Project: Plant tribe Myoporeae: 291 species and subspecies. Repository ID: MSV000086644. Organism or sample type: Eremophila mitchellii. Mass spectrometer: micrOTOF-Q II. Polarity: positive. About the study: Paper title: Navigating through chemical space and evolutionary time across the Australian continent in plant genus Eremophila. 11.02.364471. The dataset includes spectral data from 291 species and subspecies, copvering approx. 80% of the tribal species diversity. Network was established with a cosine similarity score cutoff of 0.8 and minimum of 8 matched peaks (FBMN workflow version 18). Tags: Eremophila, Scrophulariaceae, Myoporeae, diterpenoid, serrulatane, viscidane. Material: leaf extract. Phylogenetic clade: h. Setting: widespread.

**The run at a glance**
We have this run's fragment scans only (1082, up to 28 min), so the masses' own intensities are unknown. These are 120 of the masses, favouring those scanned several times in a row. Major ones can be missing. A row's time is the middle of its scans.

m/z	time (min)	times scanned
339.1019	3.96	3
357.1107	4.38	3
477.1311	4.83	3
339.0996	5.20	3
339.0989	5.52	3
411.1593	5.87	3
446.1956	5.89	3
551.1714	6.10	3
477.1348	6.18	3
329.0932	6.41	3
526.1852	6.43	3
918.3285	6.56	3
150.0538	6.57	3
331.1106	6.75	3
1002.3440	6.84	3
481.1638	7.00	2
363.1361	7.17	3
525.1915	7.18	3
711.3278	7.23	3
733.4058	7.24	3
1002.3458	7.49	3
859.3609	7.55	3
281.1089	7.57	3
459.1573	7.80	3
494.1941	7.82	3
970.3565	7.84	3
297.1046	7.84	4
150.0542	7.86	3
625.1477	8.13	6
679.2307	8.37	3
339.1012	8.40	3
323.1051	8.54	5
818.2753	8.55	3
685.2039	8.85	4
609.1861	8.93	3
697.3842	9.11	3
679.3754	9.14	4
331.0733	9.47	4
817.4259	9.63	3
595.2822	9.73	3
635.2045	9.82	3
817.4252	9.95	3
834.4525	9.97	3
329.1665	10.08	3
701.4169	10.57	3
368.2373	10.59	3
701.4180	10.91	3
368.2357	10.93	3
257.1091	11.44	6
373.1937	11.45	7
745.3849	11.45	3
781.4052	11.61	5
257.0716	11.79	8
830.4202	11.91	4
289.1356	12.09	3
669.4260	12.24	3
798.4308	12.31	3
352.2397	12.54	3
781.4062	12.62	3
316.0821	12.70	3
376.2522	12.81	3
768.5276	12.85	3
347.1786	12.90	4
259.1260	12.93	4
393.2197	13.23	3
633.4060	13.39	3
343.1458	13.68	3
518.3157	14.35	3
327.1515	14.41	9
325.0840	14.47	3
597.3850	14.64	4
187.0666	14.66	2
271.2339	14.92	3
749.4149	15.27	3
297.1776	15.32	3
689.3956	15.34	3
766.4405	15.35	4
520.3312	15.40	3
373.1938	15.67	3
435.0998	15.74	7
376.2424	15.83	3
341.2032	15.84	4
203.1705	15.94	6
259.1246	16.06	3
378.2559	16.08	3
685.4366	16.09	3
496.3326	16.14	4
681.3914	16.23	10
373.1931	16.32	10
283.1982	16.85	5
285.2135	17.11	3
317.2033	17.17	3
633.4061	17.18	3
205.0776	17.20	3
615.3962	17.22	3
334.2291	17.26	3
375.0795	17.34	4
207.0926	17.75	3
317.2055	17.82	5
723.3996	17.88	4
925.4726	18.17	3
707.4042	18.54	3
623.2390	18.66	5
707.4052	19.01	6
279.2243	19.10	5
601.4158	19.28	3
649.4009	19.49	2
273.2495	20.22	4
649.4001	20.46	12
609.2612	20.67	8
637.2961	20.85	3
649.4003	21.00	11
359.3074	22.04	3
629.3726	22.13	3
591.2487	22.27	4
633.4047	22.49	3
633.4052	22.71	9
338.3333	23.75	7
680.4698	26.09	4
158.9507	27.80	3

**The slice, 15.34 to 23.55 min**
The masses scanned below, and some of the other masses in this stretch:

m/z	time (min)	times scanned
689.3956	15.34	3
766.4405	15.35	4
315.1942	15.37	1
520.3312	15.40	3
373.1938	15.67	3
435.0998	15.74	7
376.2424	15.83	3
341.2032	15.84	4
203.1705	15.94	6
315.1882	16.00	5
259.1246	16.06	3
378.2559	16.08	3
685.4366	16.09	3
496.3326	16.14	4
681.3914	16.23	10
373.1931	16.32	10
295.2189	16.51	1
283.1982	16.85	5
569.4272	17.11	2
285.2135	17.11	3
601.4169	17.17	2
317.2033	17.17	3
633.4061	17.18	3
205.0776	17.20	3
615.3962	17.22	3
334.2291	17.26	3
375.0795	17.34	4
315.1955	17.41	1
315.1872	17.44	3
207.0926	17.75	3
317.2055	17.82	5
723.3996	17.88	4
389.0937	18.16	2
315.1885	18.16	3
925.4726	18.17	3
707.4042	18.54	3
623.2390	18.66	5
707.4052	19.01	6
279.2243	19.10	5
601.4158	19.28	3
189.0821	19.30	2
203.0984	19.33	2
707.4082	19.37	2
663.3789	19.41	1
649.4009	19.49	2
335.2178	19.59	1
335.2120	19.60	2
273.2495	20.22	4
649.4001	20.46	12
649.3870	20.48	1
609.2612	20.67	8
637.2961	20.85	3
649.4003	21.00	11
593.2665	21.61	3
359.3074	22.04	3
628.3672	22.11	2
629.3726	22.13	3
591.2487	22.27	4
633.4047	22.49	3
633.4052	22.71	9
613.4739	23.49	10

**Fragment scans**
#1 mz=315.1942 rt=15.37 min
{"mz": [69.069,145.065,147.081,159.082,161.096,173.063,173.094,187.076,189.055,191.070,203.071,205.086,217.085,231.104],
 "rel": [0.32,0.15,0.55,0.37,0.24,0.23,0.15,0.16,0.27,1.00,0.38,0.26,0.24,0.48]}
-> The ion is C20H27O3+.
Chance of each structure for C20H28O4 [M+H-H2O]+:
  CC(C)=CCCC(C)C1c2cc(C(=O)O)cc(O)c2C(C)CC1O 8%
  C=C(C)C(O)CCC(C)C1CCC(C)c2c(O)cc(C(=O)O)cc21 8%
  8,17-dihydroxyserrulat-14-en-19-oic acid, CC(=CCCC(C)C1CCC(C)c2c(O)cc(C(=O)O)cc21)CO 5%
  none of these 79%
Peaks:
  m/z 231.104 C14H15O3+ (C6H12 lost)
  m/z 217.085 C13H13O3+ (C7H14 lost)
  m/z 205.086 C12H13O3+
  m/z 203.071 C12H11O3+
  m/z 191.070 C11H11O3+
  m/z 189.055 C11H9O3+
  m/z 187.076 C12H11O2+
  m/z 173.094 C12H13O+
  m/z 161.096 C11H13O+
  m/z 159.082 C11H11O+
  m/z 147.081 C10H11O+
  m/z 145.065 C10H9O+
  m/z 69.069 C5H9+

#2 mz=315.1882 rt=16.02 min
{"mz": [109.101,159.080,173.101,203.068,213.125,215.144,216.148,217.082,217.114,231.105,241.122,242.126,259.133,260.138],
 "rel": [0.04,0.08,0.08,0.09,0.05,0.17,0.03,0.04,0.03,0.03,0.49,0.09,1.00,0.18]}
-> Reads as calcium adduct ion (CaC16H30NONa+).

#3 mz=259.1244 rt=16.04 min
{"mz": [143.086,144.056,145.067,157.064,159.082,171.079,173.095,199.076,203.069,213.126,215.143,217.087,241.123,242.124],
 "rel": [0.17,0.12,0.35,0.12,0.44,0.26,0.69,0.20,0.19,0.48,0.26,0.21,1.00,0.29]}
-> Reads as calcium adduct ion (CaC12H22NONa+).

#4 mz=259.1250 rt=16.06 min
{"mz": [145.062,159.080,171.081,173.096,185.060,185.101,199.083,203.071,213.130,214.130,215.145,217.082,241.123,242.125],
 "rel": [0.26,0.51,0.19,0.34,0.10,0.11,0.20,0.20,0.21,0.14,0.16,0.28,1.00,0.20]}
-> Reads as calcium adduct ion (CaC11H23O4+).

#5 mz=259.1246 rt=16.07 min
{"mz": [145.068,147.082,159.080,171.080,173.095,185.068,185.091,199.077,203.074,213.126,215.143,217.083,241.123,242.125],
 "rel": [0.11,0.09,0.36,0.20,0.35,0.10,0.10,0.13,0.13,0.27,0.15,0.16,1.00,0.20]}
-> Reads as calcium adduct ion (CaC12H22NONa+).

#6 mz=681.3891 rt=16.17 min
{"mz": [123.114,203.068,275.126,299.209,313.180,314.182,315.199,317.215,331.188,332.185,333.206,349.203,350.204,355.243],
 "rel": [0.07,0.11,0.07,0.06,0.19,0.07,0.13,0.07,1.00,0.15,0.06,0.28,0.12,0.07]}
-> Tentative composition C36H57O12+. A better scan would help confirm this.
Peaks:
  m/z 355.243 C27H31+
  m/z 349.203 C20H29O5+
  m/z 333.206 C20H29O4+
  m/z 331.188 C20H27O4+
  m/z 315.199 C20H27O3+
  m/z 313.180 C20H25O3+
  m/z 275.126 C16H19O4+
  m/z 203.068 C12H11O3+

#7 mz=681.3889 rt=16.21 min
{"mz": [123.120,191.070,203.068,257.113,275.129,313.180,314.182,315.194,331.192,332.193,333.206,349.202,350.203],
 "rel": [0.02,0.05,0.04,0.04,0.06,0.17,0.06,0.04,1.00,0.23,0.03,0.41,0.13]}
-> Tentative composition C36H57O12+. A better scan would help confirm this.
Peaks:
  m/z 349.202 C20H29O5+
  m/z 331.192 C20H27O4+
  m/z 313.180 C20H25O3+
  m/z 275.129 C16H19O4+
  m/z 191.070 C11H11O3+

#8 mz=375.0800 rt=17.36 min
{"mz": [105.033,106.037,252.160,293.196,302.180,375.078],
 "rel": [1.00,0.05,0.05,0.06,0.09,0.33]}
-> Tentative composition C23H16ClO3+.
Chance of each structure for C23H15ClO3 [M+H]+:
  8-benzoyl-3-chloro-6-methyl-2-phenylchromen-4-one, Cc1cc(C(=O)c2ccccc2)c2oc(-c3ccccc3)c(Cl)c(=O)c2c1 39%
  none of these 61%
Peaks:
  m/z 375.078 C23H16ClO3+ (precursor)
  m/z 105.033 C7H5O+

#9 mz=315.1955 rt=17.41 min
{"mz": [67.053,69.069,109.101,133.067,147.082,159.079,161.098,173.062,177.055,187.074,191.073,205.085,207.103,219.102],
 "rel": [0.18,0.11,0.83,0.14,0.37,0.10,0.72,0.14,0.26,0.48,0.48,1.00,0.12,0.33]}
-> The ion is C20H27O3+.
Chance of each structure for C20H28O4 [M+H-H2O]+:
  C=C(C)C(O)CCC(C)C1CCC(C)c2c(O)cc(C(=O)O)cc21 9%
  8,17-dihydroxyserrulat-14-en-19-oic acid, CC(=CCCC(C)C1CCC(C)c2c(O)cc(C(=O)O)cc21)CO 7%
  none of these 84%
Peaks:
  m/z 219.102 C13H15O3+ (C7H12 lost)
  m/z 207.103 C12H15O3+
  m/z 205.085 C12H13O3+
  m/z 187.074 C12H11O2+
  m/z 177.055 C10H9O3+
  m/z 161.098 C11H13O+
  m/z 159.079 C11H11O+
  m/z 147.082 C10H11O+
  m/z 109.101 C8H13+
  m/z 69.069 C5H9+
  m/z 67.053 C5H7+

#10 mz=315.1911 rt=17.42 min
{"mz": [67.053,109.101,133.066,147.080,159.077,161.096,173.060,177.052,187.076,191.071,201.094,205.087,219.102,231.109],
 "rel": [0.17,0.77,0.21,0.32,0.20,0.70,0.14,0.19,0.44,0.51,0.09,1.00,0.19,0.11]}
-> The ion is C20H27O3+. A better scan would help confirm this.
Chance of each structure for C20H28O4 [M+H-H2O]+:
  C=C(C)C(O)CCC(C)C1CCC(C)c2c(O)cc(C(=O)O)cc21 8%
  8,17-dihydroxyserrulat-14-en-19-oic acid, CC(=CCCC(C)C1CCC(C)c2c(O)cc(C(=O)O)cc21)CO 6%
  none of these 86%
Peaks:
  m/z 219.102 C13H15O3+ (C7H12 lost)
  m/z 205.087 C12H13O3+
  m/z 191.071 C11H11O3+
  m/z 187.076 C12H11O2+
  m/z 177.052 C10H9O3+
  m/z 173.060 C11H9O2+
  m/z 161.096 C11H13O+
  m/z 147.080 C10H11O+
  m/z 133.066 C9H9O+
  m/z 109.101 C8H13+
  m/z 67.053 C5H7+

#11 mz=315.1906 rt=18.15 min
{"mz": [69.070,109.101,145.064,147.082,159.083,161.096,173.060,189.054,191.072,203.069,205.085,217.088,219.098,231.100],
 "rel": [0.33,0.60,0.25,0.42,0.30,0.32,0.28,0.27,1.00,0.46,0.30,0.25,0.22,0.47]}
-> Reads as calcium adduct ion (CaC15H31O4+).

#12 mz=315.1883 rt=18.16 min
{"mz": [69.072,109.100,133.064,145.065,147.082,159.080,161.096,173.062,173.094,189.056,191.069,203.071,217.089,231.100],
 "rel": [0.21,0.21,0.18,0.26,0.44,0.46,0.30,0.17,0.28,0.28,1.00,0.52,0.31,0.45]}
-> Reads as calcium adduct ion (CaC15H31O4+).

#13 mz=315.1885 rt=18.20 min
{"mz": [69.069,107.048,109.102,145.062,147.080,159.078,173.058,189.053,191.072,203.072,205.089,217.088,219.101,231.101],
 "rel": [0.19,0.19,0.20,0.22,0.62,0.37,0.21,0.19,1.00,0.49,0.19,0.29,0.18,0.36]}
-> Reads as calcium adduct ion (CaC15H31O4+).

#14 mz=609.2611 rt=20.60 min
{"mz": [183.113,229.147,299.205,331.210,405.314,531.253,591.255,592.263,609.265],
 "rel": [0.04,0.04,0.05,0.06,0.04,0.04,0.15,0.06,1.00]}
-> Tentative composition C32H42NaO10+. A better scan would help confirm this.
Peaks:
  m/z 609.265 C32H42NaO10+ (precursor)
  m/z 591.255 C32H40NaO9+ (H2O lost)

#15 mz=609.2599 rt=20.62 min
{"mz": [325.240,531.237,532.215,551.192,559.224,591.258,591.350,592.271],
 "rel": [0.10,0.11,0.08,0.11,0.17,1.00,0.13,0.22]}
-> Tentative composition C32H42NaO10+. A better scan would help confirm this.
Peaks:
  m/z 591.258 C32H40NaO9+ (H2O lost)
  m/z 551.192 C28H32NaO10+ (C4H10 lost)
  m/z 325.240 C19H33O4+

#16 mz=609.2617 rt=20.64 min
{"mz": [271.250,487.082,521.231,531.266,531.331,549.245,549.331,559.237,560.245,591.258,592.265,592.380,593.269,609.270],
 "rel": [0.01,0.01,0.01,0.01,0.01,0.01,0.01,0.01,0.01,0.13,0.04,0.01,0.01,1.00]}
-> Tentative composition C32H42NaO10+. A better scan would help confirm this.
Peaks:
  m/z 609.270 C32H42NaO10+ (precursor)
  m/z 591.258 C32H40NaO9+ (H2O lost)
  m/z 549.245 C30H38NaO8+ (C2H4O2 lost)
  m/z 531.266 C31H40NaO6+ (CH2O4 lost)

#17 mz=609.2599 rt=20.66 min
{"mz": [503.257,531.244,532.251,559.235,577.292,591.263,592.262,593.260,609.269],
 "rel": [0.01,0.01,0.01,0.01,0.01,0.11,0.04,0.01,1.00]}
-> Tentative composition C32H42NaO10+. A better scan would help confirm this.
Peaks:
  m/z 609.269 C32H42NaO10+ (precursor)
  m/z 591.263 C32H40NaO9+ (H2O lost)

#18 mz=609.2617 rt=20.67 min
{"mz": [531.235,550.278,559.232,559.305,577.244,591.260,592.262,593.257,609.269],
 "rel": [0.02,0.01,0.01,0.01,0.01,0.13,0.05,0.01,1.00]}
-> Tentative composition C32H42NaO10+. A better scan would help confirm this.
Peaks:
  m/z 609.269 C32H42NaO10+ (precursor)
  m/z 591.260 C32H40NaO9+ (H2O lost)

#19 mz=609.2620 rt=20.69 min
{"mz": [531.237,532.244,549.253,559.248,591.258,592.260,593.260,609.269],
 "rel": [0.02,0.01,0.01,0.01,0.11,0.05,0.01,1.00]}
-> Tentative composition C32H42NaO10+. A better scan would help confirm this.
Peaks:
  m/z 609.269 C32H42NaO10+ (precursor)
  m/z 591.258 C32H40NaO9+ (H2O lost)
  m/z 549.253 C32H37O8+

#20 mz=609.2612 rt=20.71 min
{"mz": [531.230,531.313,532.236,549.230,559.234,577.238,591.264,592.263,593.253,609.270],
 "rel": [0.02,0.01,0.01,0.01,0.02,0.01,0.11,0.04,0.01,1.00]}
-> Tentative composition C32H42NaO10+. A better scan would help confirm this.

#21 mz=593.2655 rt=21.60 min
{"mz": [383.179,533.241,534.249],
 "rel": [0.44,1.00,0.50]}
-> Tentative composition C32H42NaO9+. A better scan would help confirm this.

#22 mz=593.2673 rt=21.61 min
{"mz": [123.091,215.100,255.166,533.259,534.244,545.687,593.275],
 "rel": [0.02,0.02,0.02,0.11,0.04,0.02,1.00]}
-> Tentative composition C32H42NaO9+. A better scan would help confirm this.

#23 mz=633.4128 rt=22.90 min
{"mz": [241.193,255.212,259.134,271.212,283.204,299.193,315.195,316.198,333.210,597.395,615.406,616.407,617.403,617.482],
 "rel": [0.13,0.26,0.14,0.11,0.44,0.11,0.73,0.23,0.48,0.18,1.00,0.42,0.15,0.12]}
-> Tentative composition C40H57O6+.
Peaks:
  m/z 615.406 C40H55O5+ (H2O lost)
  m/z 597.395 C40H53O4+ (2 H2O lost)
  m/z 333.210 C20H29O4+
  m/z 315.195 C20H27O3+
  m/z 283.204 C20H27O+
  m/z 259.134 C16H19O3+
  m/z 255.212 C19H27+
  m/z 241.193 C18H25+

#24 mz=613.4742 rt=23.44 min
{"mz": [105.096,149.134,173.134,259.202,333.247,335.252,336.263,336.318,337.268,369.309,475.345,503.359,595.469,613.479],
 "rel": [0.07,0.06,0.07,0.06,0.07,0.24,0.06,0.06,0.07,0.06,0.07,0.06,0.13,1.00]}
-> Tentative composition C39H65O5+.

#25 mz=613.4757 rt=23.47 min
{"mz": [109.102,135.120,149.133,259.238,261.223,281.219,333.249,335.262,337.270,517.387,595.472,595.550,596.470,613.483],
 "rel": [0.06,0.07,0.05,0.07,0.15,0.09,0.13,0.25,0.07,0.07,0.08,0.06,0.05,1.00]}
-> Tentative composition C39H65O5+.
Peaks:
  m/z 613.483 C39H65O5+ (precursor)
  m/z 595.472 C39H63O4+ (H2O lost)
  m/z 517.387 C32H53O5+ (C7H12 lost)
  m/z 337.270 C21H37O3+
  m/z 335.262 C21H35O3+
  m/z 261.223 C18H29O+
  m/z 149.133 C11H17+
  m/z 109.102 C8H13+

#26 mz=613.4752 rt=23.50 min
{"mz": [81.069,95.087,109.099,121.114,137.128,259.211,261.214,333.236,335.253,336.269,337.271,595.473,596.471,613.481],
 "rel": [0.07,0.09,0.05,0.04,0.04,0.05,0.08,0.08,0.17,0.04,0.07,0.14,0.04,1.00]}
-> The ion is C39H65O5+. A better scan would help confirm this.

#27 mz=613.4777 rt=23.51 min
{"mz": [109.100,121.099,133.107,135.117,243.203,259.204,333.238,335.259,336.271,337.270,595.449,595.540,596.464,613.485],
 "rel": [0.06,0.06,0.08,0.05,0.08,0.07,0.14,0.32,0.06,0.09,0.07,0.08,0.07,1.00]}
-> The ion is C39H65O5+. A better scan would help confirm this.

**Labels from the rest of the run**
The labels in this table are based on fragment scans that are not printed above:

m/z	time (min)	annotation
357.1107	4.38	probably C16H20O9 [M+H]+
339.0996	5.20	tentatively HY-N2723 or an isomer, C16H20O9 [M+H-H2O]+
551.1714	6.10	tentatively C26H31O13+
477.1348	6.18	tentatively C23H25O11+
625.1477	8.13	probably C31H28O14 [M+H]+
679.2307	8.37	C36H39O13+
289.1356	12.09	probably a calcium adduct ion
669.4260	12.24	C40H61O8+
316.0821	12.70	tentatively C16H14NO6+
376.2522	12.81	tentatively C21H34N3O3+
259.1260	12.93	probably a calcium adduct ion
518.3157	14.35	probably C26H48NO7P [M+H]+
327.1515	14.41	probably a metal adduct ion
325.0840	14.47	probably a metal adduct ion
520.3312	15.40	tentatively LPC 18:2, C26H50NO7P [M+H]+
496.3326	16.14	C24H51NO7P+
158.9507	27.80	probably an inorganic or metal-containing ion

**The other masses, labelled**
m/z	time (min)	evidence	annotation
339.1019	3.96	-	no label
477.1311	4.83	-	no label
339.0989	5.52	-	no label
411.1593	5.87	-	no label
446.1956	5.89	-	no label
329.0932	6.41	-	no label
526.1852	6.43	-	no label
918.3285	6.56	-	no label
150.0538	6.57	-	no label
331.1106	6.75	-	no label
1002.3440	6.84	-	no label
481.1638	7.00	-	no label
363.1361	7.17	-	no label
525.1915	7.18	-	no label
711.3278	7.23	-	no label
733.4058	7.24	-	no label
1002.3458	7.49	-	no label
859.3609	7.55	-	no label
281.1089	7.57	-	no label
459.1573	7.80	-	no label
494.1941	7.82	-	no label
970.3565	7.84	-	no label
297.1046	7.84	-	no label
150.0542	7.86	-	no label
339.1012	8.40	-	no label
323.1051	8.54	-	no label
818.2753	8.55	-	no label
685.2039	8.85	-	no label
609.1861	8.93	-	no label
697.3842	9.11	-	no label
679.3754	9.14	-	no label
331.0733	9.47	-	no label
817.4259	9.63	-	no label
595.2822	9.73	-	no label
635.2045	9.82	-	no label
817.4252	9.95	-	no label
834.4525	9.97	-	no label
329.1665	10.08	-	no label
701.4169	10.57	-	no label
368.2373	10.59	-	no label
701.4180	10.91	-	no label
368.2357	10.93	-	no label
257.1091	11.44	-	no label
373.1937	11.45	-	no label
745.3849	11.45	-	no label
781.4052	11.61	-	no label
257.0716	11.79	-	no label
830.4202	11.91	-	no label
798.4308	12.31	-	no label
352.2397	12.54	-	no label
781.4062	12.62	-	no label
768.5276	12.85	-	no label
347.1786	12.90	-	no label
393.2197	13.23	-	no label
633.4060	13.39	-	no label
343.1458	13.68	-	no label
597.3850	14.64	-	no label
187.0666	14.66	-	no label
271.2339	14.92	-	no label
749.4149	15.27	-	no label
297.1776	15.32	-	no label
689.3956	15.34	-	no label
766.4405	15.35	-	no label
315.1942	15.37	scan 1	C20H27O3+
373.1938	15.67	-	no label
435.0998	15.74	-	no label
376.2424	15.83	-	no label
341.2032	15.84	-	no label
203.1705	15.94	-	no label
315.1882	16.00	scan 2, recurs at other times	probably a calcium adduct ion (perhaps background, or a peak's tail)
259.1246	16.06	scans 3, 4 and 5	probably a calcium adduct ion
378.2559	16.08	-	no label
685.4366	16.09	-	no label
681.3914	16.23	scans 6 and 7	tentatively C36H57O12+
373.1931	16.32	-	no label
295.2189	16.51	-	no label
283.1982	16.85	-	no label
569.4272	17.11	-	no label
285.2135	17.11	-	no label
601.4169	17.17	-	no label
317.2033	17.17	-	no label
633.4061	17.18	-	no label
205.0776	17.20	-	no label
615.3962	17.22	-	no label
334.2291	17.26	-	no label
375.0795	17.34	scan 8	tentatively C23H16ClO3+
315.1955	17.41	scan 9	C20H27O3+
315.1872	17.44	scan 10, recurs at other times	probably C20H27O3+ (perhaps background, or a peak's tail)
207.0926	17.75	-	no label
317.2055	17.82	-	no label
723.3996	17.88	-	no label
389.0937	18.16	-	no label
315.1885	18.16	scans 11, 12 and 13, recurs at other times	probably a calcium adduct ion (perhaps background, or a peak's tail)
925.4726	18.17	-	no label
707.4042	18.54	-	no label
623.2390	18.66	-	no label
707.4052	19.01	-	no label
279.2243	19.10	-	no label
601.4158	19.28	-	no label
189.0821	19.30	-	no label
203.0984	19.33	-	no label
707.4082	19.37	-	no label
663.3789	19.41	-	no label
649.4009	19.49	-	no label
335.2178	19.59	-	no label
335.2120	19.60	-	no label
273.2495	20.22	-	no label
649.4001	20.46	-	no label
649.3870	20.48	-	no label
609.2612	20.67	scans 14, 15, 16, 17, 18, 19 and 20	tentatively C32H42NaO10+
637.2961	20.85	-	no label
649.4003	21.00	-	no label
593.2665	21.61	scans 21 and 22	tentatively C32H42NaO9+
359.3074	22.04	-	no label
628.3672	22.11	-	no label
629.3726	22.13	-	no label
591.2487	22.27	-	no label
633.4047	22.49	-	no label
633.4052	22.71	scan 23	tentatively C40H57O6+
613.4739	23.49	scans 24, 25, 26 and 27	tentatively C39H65O5+
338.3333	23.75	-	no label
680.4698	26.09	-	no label